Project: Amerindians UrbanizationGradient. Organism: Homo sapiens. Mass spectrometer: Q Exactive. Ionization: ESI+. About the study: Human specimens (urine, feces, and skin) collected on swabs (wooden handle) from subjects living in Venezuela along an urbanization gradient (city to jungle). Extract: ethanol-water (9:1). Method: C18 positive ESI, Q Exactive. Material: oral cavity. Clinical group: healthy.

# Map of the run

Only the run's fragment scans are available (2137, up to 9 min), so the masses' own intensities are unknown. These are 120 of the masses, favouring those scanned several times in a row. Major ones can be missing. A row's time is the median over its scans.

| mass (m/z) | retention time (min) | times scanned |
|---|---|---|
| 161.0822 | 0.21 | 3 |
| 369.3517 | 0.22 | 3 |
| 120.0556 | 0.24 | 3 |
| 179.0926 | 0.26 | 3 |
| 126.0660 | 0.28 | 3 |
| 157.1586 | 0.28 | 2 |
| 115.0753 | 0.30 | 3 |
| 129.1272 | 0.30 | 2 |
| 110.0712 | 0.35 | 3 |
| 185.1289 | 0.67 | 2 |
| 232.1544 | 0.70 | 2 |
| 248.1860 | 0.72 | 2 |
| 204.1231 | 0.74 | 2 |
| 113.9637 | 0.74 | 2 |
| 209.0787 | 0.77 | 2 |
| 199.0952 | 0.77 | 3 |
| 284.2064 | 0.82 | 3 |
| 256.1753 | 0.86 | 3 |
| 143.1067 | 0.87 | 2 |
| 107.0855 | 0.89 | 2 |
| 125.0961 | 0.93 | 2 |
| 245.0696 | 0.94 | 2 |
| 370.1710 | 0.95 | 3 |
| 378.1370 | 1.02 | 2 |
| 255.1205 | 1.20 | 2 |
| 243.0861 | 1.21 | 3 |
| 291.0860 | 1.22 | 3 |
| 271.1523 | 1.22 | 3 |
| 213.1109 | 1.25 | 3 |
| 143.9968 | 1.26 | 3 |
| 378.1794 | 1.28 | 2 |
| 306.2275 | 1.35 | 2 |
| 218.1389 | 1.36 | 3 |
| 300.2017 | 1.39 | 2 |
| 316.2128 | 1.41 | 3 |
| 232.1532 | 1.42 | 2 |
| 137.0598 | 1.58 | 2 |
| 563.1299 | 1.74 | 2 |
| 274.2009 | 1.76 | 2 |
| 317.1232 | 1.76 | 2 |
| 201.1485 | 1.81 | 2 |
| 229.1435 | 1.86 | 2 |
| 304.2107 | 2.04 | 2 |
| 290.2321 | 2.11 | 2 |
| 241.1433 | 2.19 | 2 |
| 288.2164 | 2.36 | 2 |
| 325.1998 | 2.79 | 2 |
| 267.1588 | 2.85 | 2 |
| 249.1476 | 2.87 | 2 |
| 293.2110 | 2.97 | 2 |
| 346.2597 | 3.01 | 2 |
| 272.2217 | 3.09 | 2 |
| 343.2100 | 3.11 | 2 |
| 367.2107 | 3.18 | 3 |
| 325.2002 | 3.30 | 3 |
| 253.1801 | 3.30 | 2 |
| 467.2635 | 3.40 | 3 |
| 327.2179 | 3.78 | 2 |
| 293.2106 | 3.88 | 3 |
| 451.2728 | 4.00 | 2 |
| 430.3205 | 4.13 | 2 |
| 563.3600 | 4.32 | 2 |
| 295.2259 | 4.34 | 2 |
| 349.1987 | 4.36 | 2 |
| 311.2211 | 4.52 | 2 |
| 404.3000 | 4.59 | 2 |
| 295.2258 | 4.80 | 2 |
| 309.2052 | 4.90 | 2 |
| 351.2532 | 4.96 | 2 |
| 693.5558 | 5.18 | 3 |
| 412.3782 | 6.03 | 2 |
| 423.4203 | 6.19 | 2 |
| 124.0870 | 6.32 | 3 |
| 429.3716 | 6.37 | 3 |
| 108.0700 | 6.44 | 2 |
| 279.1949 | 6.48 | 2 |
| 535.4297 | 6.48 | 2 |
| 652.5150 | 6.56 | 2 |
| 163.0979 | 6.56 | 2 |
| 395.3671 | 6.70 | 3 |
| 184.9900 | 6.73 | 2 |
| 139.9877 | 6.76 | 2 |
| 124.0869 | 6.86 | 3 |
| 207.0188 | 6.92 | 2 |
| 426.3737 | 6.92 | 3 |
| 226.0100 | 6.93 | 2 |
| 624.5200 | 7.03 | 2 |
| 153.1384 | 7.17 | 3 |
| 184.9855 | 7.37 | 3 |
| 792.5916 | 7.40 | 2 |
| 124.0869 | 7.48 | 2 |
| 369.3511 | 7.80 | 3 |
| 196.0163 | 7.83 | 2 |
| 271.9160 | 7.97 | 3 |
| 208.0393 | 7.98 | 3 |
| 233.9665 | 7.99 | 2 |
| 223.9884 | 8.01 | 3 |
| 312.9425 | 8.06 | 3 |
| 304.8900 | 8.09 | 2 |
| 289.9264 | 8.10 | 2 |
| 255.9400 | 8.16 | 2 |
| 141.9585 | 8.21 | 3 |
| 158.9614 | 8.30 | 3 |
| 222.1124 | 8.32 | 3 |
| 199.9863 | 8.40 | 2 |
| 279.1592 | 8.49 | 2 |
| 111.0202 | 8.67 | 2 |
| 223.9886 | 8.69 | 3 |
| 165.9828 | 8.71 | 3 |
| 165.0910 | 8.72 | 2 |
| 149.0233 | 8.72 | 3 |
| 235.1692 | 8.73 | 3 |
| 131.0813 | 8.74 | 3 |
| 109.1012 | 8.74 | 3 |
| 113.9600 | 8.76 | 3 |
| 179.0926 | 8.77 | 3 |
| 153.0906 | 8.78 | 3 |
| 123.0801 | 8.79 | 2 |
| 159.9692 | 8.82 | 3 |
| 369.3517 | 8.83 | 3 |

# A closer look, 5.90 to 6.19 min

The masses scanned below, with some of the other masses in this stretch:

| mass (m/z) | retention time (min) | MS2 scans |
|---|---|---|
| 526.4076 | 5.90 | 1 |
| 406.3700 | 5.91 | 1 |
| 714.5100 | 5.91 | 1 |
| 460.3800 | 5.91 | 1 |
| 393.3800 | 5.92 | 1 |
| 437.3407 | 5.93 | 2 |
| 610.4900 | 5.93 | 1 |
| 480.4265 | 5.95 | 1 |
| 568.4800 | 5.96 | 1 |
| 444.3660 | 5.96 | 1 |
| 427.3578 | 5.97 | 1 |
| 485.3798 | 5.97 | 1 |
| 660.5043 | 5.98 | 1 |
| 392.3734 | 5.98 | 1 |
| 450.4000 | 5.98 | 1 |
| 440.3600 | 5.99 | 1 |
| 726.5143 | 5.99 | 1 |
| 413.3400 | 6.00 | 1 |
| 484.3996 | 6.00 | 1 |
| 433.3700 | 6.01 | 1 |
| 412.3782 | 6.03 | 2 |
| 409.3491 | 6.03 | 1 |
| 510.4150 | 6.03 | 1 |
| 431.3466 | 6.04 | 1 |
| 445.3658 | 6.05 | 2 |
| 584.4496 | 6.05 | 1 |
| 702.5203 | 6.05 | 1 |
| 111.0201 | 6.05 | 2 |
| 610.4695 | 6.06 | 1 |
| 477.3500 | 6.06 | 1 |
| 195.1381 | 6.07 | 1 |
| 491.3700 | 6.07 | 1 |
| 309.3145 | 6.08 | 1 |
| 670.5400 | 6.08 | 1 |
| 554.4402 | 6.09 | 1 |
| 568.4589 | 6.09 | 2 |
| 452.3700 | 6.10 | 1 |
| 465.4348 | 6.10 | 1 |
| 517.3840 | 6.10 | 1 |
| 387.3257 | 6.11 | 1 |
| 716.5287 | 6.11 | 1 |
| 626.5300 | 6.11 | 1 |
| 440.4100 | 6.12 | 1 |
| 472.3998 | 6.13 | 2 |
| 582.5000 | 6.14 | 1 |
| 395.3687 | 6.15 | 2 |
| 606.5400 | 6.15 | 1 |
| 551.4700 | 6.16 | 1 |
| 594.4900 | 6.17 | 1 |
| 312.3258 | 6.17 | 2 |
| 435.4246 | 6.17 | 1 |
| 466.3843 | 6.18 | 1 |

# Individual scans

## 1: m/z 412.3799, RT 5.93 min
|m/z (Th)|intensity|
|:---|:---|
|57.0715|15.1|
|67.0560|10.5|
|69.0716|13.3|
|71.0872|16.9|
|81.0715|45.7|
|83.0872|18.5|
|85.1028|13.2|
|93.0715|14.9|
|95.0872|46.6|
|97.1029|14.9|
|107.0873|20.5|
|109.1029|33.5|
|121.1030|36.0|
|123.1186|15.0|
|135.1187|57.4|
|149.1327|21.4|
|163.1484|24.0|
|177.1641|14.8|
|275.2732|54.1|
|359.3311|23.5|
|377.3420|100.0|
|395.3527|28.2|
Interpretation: Precursor loses NH3 to 395.3527, H2O + NH3 to 377.3420. Small ions: 163.1484 C12H19+, 149.1327 C11H17+.

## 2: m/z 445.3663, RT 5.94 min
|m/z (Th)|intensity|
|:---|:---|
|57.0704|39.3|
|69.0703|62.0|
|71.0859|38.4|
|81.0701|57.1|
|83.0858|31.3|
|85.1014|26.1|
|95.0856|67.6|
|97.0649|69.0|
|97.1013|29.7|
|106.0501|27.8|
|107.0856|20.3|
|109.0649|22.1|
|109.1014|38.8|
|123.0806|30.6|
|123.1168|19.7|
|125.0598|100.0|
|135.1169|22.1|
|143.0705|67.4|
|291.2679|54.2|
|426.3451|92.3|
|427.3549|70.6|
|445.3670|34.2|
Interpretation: C29H49O3+; most likely C29H48O3 as [M+H]+. No structure assigned.
Peak assignments: 445.3670 precursor; 291.2679 C20H35O+ (loss of C9H14O2); 143.0705 C7H11O3+; 125.0598 C7H9O2+; 123.1168 C9H15+; 123.0806 C8H11O+; 109.1014 C8H13+; 109.0649 C7H9O+; 107.0856 C8H11+; 97.1013 C7H13+; 97.0649 C6H9O+; 95.0856 C7H11+; 85.1014 C6H13+; 83.0858 C6H11+; 81.0701 C6H9+; 71.0859 C5H11+; 69.0703 C5H9+; 57.0704 C4H9+

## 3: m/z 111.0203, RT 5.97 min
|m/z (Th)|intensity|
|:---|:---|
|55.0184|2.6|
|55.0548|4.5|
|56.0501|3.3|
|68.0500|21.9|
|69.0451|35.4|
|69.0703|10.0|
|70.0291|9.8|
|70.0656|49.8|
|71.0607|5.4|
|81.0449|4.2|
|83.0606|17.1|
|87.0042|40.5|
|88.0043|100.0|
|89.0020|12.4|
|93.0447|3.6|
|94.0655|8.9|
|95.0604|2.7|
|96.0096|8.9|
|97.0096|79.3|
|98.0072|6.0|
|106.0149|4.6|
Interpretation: No confident match or formula.

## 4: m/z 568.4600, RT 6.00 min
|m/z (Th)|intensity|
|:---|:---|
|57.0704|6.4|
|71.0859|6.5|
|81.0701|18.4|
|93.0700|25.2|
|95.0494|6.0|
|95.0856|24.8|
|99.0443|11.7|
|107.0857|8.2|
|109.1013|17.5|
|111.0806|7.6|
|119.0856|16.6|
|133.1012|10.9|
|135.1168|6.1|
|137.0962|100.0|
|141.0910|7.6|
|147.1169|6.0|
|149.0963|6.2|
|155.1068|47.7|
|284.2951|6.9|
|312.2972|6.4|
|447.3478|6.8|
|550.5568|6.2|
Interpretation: Candidate ion formulas, none certain: C33H62NO6+, score 0.20. Small ions: 149.0963 C10H13O+, 147.1169 C11H15+, 119.0856 C9H11+, 111.0806 C7H11O+, 109.1013 C8H13+, 107.0857 C8H11+, 99.0443 C5H7O2+, 95.0856 C7H11+, 95.0494 C6H7O+, 93.0700 C7H9+, 81.0701 C6H9+, 71.0859 C5H11+, 57.0704 C4H9+.

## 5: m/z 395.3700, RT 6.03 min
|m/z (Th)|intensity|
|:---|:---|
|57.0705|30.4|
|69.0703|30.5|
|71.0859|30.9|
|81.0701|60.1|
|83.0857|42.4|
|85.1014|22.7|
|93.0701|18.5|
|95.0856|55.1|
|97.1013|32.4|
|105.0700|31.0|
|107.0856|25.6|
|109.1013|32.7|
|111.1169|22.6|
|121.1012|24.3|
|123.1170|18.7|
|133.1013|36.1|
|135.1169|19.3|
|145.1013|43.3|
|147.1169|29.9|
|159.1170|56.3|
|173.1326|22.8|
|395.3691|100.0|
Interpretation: C29H47+; most likely C29H50O2 as [M+H-2H2O]+. No structure assigned. Likely class: Steroids and steroid derivatives.
Peak assignments: 395.3691 precursor; 173.1326 C13H17+; 159.1170 C12H15+; 147.1169 C11H15+; 145.1013 C11H13+; 123.1170 C9H15+; 111.1169 C8H15+; 109.1013 C8H13+; 107.0856 C8H11+; 105.0700 C8H9+; 97.1013 C7H13+; 95.0856 C7H11+; 93.0701 C7H9+; 85.1014 C6H13+; 83.0857 C6H11+; 81.0701 C6H9+; 71.0859 C5H11+; 69.0703 C5H9+; 57.0705 C4H9+

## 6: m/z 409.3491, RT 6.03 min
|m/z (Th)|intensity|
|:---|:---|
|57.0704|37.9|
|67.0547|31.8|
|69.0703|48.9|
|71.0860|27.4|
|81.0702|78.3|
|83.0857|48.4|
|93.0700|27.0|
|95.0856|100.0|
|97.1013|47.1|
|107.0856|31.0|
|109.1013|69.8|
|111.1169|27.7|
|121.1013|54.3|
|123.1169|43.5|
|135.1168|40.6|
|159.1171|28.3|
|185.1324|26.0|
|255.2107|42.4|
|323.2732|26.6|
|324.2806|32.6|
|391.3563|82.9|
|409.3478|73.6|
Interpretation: Best ion formula, uncertain: C29H45O+. A better scan would help confirm this.
Peak assignments: 409.3478 precursor; 324.2806 C24H36+•; 323.2732 C24H35+ (loss of C5H10O); 255.2107 C19H27+ (loss of C10H18O); 185.1324 C14H17+; 159.1171 C12H15+; 123.1169 C9H15+; 111.1169 C8H15+; 109.1013 C8H13+; 107.0856 C8H11+; 97.1013 C7H13+; 95.0856 C7H11+; 93.0700 C7H9+; 83.0857 C6H11+; 81.0702 C6H9+; 71.0860 C5H11+; 69.0703 C5H9+; 67.0547 C5H7+; 57.0704 C4H9+

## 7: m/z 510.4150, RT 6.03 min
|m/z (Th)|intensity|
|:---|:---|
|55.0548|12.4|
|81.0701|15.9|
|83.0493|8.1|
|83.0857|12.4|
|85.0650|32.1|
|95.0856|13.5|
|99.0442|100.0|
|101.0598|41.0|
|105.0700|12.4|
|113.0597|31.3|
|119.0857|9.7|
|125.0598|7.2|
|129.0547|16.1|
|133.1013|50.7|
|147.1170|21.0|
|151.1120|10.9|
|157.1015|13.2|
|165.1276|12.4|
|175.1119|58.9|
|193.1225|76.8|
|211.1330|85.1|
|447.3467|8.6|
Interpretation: C30H56NO5+; most likely C30H52O5 as [M+NH4]+. No structure assigned.
Peak assignments: 447.3467 C28H47O4+; 211.1330 C12H19O3+; 193.1225 C12H17O2+; 175.1119 C12H15O+; 165.1276 C11H17O+; 157.1015 C12H13+; 151.1120 C10H15O+; 147.1170 C11H15+; 129.0547 C6H9O3+; 125.0598 C7H9O2+; 119.0857 C9H11+; 113.0597 C6H9O2+; 105.0700 C8H9+; 101.0598 C5H9O2+; 99.0442 C5H7O2+; 95.0856 C7H11+; 85.0650 C5H9O+; 83.0857 C6H11+; 83.0493 C5H7O+; 81.0701 C6H9+; 55.0548 C4H7+

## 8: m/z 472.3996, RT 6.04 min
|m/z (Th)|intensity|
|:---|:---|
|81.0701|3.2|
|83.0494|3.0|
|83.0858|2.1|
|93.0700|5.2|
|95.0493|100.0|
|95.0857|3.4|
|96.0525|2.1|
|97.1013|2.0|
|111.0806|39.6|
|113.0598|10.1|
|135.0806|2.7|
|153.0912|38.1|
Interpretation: C27H54NO5+; most likely C27H50O5 as [M+NH4]+. No structure assigned. A better scan would help confirm this.
Peak assignments: 153.0912 C9H13O2+; 113.0598 C6H9O2+; 111.0806 C7H11O+; 95.0493 C6H7O+; 93.0700 C7H9+

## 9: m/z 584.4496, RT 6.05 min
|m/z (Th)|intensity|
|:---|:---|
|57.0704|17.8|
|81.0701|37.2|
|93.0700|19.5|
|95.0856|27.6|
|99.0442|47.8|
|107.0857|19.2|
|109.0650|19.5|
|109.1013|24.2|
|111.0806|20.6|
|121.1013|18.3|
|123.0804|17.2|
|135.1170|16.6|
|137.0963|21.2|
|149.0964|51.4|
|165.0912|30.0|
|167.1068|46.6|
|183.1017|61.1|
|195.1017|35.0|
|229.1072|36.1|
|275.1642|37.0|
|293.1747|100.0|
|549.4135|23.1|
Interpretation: Best ion formula, uncertain: C33H62NO7+.
Peak assignments: 549.4135 C33H57O6+ (loss of H2O + NH3); 293.1747 C17H25O4+; 275.1642 C17H23O3+; 229.1072 C11H17O5+; 195.1017 C11H15O3+; 183.1017 C10H15O3+; 167.1068 C10H15O2+; 165.0912 C10H13O2+; 149.0964 C10H13O+; 137.0963 C9H13O+; 123.0804 C8H11O+; 111.0806 C7H11O+; 109.1013 C8H13+; 109.0650 C7H9O+; 107.0857 C8H11+; 99.0442 C5H7O2+; 95.0856 C7H11+; 93.0700 C7H9+; 81.0701 C6H9+; 57.0704 C4H9+

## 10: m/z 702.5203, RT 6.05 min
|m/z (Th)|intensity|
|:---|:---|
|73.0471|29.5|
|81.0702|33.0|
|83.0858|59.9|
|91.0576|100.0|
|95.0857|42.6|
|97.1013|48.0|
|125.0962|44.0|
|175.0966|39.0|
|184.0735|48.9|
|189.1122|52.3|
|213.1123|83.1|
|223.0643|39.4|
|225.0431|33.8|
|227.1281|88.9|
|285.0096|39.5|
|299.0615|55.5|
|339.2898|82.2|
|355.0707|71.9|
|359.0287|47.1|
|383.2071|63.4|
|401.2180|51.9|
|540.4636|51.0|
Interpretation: Small ions: 97.1013 C7H13+, 95.0857 C7H11+, 83.0858 C6H11+, 81.0702 C6H9+.

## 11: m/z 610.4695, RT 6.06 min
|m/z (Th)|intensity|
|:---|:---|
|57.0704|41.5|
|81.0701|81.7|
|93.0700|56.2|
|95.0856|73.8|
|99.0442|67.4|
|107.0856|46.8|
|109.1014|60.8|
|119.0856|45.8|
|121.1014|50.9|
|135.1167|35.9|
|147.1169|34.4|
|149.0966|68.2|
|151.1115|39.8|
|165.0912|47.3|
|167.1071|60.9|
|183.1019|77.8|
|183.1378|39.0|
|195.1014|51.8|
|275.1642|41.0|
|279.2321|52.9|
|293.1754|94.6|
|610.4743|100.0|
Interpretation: Candidate ion formulas, none certain: C35H64NO7+, score 0.50. Small ions: 149.0966 C10H13O+, 147.1169 C11H15+, 119.0856 C9H11+, 109.1014 C8H13+, 107.0856 C8H11+, 99.0442 C5H7O2+, 95.0856 C7H11+, 93.0700 C7H9+, 81.0701 C6H9+, 57.0704 C4H9+.

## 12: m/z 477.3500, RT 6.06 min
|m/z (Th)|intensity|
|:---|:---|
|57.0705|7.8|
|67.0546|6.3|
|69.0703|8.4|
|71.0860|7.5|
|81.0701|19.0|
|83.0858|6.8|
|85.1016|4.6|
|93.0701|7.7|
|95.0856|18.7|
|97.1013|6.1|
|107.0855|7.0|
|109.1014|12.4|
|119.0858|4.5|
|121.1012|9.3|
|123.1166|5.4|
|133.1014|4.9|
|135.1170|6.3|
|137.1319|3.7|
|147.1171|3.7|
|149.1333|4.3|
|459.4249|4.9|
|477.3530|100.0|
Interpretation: Small ions: 149.1333 C11H17+, 147.1171 C11H15+, 137.1319 C10H17+, 123.1166 C9H15+, 119.0858 C9H11+, 109.1014 C8H13+, 107.0855 C8H11+, 97.1013 C7H13+, 95.0856 C7H11+, 93.0701 C7H9+, 85.1016 C6H13+, 83.0858 C6H11+, 81.0701 C6H9+, 71.0860 C5H11+, 69.0703 C5H9+, 67.0546 C5H7+, 57.0705 C4H9+.

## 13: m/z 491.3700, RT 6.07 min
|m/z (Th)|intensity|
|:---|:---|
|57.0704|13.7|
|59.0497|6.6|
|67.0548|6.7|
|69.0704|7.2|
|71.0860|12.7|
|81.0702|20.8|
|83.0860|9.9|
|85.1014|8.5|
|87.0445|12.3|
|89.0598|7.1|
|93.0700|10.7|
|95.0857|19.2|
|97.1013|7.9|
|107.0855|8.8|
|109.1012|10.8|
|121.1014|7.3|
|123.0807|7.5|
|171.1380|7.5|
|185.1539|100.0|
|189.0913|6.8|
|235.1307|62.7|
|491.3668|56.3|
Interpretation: Candidate ion formulas, none certain: C28H52NaO5+, score 0.17. Small ions: 123.0807 C8H11O+, 109.1012 C8H13+, 107.0855 C8H11+, 97.1013 C7H13+, 95.0857 C7H11+, 93.0700 C7H9+, 89.0598 C4H9O2+, 87.0445 C4H7O2+, 85.1014 C6H13+, 83.0860 C6H11+, 81.0702 C6H9+, 71.0860 C5H11+, 69.0704 C5H9+, 67.0548 C5H7+, 59.0497 C3H7O+, 57.0704 C4H9+.

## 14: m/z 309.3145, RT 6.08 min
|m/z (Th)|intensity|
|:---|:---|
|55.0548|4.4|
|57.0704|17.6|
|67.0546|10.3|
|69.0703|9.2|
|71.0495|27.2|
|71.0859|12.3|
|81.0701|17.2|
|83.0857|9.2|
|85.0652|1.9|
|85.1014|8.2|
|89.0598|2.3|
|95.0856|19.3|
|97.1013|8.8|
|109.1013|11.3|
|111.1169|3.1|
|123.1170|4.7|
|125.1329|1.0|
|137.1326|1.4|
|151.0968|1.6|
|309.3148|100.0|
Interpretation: A weak lead: FOH 21:2, C21H40O, [M+H]+.
Peak assignments: 309.3148 precursor; 137.1326 C10H17+ (loss of C11H24O); 123.1170 C9H15+ (loss of C12H26O); 111.1169 C8H15+ (loss of C13H26O); 109.1013 C8H13+; 97.1013 C7H13+; 95.0856 C7H11+; 85.1014 C6H13+; 85.0652 C5H9O+; 83.0857 C6H11+; 81.0701 C6H9+; 71.0859 C5H11+; 71.0495 C4H7O+; 69.0703 C5H9+; 67.0546 C5H7+; 57.0704 C4H9+; 55.0548 C4H7+

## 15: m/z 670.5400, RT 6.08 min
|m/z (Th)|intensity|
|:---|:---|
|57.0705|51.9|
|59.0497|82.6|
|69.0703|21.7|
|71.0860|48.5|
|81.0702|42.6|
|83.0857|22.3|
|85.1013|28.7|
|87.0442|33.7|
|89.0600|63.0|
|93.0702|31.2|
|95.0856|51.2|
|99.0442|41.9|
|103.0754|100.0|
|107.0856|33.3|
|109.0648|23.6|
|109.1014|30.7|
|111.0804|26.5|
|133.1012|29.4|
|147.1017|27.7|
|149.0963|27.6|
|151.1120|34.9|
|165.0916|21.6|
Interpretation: Small ions: 151.1120 C10H15O+, 149.0963 C10H13O+, 109.1014 C8H13+, 107.0856 C8H11+, 95.0856 C7H11+, 93.0702 C7H9+, 89.0600 C4H9O2+, 87.0442 C4H7O2+, 85.1013 C6H13+, 83.0857 C6H11+, 81.0702 C6H9+, 71.0860 C5H11+, 69.0703 C5H9+, 59.0497 C3H7O+, 57.0705 C4H9+. Often a marker: 89.0600 (polyethylene glycol unit); isomers are possible.

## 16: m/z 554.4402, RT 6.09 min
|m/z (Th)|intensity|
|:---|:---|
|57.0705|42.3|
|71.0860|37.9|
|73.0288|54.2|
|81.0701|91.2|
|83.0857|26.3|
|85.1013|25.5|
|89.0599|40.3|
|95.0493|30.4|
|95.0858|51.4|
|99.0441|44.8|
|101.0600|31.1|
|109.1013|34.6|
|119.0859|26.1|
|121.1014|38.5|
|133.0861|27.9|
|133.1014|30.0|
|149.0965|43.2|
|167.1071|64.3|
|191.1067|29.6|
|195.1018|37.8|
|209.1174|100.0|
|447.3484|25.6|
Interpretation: Best ion formula, uncertain: C32H60NO6+. This ion alone may not settle the call.
Peak assignments: 209.1174 C12H17O3+; 195.1018 C11H15O3+; 191.1067 C12H15O2+; 167.1071 C10H15O2+; 149.0965 C10H13O+; 119.0859 C9H11+; 109.1013 C8H13+; 101.0600 C5H9O2+; 99.0441 C5H7O2+; 95.0858 C7H11+; 95.0493 C6H7O+; 85.1013 C6H13+; 83.0857 C6H11+; 81.0701 C6H9+; 73.0288 C3H5O2+; 71.0860 C5H11+; 57.0705 C4H9+

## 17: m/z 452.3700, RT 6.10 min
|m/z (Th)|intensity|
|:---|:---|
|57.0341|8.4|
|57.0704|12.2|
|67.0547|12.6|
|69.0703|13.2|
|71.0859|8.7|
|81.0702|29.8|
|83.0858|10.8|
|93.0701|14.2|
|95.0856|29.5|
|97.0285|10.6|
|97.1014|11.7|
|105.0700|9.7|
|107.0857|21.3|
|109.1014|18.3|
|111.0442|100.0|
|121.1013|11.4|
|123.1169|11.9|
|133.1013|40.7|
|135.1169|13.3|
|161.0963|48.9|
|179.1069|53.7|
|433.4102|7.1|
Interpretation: Best ion formula, uncertain: C27H50NO4+.
Peak assignments: 179.1069 C11H15O2+; 161.0963 C11H13O+; 123.1169 C9H15+; 111.0442 C6H7O2+; 109.1014 C8H13+; 107.0857 C8H11+; 105.0700 C8H9+; 97.1014 C7H13+; 97.0285 C5H5O2+; 95.0856 C7H11+; 93.0701 C7H9+; 83.0858 C6H11+; 81.0702 C6H9+; 71.0859 C5H11+; 69.0703 C5H9+; 67.0547 C5H7+; 57.0704 C4H9+; 57.0341 C3H5O+

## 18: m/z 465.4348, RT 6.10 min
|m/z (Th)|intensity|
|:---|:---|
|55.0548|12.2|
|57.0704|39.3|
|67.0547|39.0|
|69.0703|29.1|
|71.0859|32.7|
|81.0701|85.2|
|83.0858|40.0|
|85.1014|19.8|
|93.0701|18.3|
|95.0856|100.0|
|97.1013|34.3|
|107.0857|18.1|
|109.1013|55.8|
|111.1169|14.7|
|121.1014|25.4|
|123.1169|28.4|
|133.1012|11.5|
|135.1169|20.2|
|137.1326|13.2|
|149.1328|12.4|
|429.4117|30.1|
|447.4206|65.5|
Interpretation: Small ions: 149.1328 C11H17+, 137.1326 C10H17+, 123.1169 C9H15+, 111.1169 C8H15+, 109.1013 C8H13+, 107.0857 C8H11+, 97.1013 C7H13+, 95.0856 C7H11+, 93.0701 C7H9+, 85.1014 C6H13+, 83.0858 C6H11+, 81.0701 C6H9+, 71.0859 C5H11+, 69.0703 C5H9+, 67.0547 C5H7+, 57.0704 C4H9+, 55.0548 C4H7+.

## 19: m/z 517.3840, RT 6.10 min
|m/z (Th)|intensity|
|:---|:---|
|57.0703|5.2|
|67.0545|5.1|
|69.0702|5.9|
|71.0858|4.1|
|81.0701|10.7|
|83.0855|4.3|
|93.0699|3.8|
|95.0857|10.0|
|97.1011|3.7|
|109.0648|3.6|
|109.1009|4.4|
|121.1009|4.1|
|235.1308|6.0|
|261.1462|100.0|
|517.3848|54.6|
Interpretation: C30H54NaO5+; most likely C30H54O5 as [M+Na]+. No structure assigned. A better scan would help confirm this.
Peak assignments: 517.3848 precursor; 261.1462 C14H22NaO3+; 235.1308 C12H20NaO3+; 109.1009 C8H13+; 95.0857 C7H11+; 83.0855 C6H11+; 81.0701 C6H9+; 71.0858 C5H11+; 69.0702 C5H9+; 67.0545 C5H7+; 57.0703 C4H9+

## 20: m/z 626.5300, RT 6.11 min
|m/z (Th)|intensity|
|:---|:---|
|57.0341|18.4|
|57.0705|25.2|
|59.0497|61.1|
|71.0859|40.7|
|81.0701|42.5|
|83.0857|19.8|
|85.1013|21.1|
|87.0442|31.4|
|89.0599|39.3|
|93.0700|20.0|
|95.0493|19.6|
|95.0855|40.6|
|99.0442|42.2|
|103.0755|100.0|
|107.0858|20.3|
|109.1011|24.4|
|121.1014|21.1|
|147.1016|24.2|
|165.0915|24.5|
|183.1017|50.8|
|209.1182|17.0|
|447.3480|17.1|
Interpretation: Small ions: 109.1011 C8H13+, 107.0858 C8H11+, 103.0755 C5H11O2+, 99.0442 C5H7O2+, 95.0855 C7H11+, 95.0493 C6H7O+, 93.0700 C7H9+, 89.0599 C4H9O2+, 87.0442 C4H7O2+, 85.1013 C6H13+, 83.0857 C6H11+, 81.0701 C6H9+, 71.0859 C5H11+, 59.0497 C3H7O+, 57.0705 C4H9+, 57.0341 C3H5O+. Often a marker: 89.0599 (polyethylene glycol unit); isomers are possible.

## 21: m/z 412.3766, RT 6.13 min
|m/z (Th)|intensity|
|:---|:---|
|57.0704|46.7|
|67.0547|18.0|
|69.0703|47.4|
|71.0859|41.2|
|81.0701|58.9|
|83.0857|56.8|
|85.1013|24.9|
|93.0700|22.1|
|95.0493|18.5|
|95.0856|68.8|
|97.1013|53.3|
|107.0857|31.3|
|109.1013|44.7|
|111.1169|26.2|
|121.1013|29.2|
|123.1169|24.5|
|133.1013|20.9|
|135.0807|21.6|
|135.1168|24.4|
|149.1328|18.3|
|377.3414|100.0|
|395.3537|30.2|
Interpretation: C25H50NO3+; most likely C25H46O3 as [M+NH4]+. No structure assigned.
Peak assignments: 395.3537 C25H47O3+ (loss of NH3); 377.3414 C25H45O2+ (loss of H2O + NH3); 149.1328 C11H17+; 135.0807 C9H11O+; 123.1169 C9H15+; 111.1169 C8H15+; 109.1013 C8H13+; 107.0857 C8H11+; 97.1013 C7H13+; 95.0856 C7H11+; 95.0493 C6H7O+; 93.0700 C7H9+; 85.1013 C6H13+; 83.0857 C6H11+; 81.0701 C6H9+; 71.0859 C5H11+; 69.0703 C5H9+; 67.0547 C5H7+; 57.0704 C4H9+

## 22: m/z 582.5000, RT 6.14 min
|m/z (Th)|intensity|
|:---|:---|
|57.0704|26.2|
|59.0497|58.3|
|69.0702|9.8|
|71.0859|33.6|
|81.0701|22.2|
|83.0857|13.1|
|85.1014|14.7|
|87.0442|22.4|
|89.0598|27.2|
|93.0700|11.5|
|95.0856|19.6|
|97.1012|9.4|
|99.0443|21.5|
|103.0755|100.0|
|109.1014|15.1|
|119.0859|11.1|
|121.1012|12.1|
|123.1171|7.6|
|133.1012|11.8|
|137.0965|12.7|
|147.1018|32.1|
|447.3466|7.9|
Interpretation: Candidate ion formulas, none certain: C35H69NO3P+, score 0.26. Small ions: 147.1018 C7H15O3+, 137.0965 C9H13O+, 123.1171 C9H15+, 119.0859 C9H11+, 109.1014 C8H13+, 103.0755 C5H11O2+, 99.0443 C5H7O2+, 97.1012 C7H13+, 95.0856 C7H11+, 93.0700 C7H9+, 89.0598 C4H9O2+, 87.0442 C4H7O2+, 85.1014 C6H13+, 83.0857 C6H11+, 81.0701 C6H9+, 71.0859 C5H11+, 69.0702 C5H9+, 59.0497 C3H7O+, 57.0704 C4H9+. Often a marker: 89.0598 (polyethylene glycol unit); isomers are possible.

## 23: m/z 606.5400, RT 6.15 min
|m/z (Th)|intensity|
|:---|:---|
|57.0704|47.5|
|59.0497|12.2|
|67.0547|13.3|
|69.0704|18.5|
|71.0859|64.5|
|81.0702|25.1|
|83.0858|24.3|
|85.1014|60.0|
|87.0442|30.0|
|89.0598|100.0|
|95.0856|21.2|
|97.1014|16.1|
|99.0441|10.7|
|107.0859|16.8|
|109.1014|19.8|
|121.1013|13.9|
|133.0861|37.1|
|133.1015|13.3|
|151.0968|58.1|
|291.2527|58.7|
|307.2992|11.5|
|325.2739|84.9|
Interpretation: A weak lead: Cer 36:0;O3, C36H73NO4, [M+Na]+. This ion alone may not settle the call.
Peak assignments: 325.2739 C20H37O3+; 307.2992 C21H39O+; 291.2527 C16H35O4+; 151.0968 C6H15O4+; 109.1014 C8H13+; 107.0859 C8H11+; 99.0441 C5H7O2+; 97.1014 C7H13+; 95.0856 C7H11+; 87.0442 C4H7O2+; 85.1014 C6H13+; 83.0858 C6H11+; 81.0702 C6H9+; 71.0859 C5H11+; 69.0704 C5H9+; 67.0547 C5H7+; 59.0497 C3H7O+; 57.0704 C4H9+

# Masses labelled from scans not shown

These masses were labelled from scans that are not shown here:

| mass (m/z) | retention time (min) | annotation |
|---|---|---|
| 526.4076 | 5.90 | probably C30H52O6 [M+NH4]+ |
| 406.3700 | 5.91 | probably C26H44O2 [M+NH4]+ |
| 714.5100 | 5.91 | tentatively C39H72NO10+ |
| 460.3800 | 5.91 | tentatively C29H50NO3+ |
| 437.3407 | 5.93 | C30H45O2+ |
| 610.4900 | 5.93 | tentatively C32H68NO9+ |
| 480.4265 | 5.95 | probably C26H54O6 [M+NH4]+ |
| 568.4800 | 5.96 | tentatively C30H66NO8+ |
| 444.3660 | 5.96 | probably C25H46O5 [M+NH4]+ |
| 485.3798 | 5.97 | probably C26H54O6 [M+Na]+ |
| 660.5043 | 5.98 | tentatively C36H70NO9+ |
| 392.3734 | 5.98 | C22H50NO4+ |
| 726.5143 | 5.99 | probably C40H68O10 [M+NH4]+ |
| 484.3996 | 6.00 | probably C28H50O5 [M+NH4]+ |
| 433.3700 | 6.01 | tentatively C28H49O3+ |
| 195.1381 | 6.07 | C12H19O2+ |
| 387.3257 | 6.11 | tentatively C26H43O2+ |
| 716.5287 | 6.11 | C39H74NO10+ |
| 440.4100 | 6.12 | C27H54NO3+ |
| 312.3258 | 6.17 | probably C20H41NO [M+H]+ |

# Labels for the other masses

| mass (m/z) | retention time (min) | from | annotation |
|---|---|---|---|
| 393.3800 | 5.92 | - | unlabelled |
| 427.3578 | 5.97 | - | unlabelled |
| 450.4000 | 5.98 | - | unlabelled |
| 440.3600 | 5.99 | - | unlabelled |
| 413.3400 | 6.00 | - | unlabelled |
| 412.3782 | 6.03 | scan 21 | probably C25H46O3 [M+NH4]+ |
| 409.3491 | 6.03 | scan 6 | tentatively C29H45O+ |
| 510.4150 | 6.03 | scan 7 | probably C30H52O5 [M+NH4]+ |
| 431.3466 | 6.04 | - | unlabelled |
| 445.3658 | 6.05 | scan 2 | probably C29H48O3 [M+H]+ |
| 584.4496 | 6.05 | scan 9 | tentatively C33H62NO7+ |
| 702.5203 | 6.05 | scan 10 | unlabelled |
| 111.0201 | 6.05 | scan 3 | unlabelled |
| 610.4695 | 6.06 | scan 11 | unlabelled |
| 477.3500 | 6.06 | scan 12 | unlabelled |
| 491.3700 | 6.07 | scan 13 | unlabelled |
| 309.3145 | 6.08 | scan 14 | tentatively FOH 21:2, C21H40O [M+H]+ |
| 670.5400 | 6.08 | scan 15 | unlabelled |
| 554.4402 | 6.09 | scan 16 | tentatively C32H60NO6+ |
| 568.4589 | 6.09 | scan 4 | unlabelled |
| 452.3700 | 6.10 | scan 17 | tentatively C27H50NO4+ |
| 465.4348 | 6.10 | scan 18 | unlabelled |
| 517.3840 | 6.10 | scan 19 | probably C30H54O5 [M+Na]+ |
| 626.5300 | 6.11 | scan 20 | unlabelled |
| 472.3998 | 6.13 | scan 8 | probably C27H50O5 [M+NH4]+ |
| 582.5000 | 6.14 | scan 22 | unlabelled |
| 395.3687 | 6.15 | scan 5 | probably C29H50O2 [M+H-2H2O]+ |
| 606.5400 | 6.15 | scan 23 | tentatively Cer 36:0;O3, C36H73NO4 [M+Na]+ |
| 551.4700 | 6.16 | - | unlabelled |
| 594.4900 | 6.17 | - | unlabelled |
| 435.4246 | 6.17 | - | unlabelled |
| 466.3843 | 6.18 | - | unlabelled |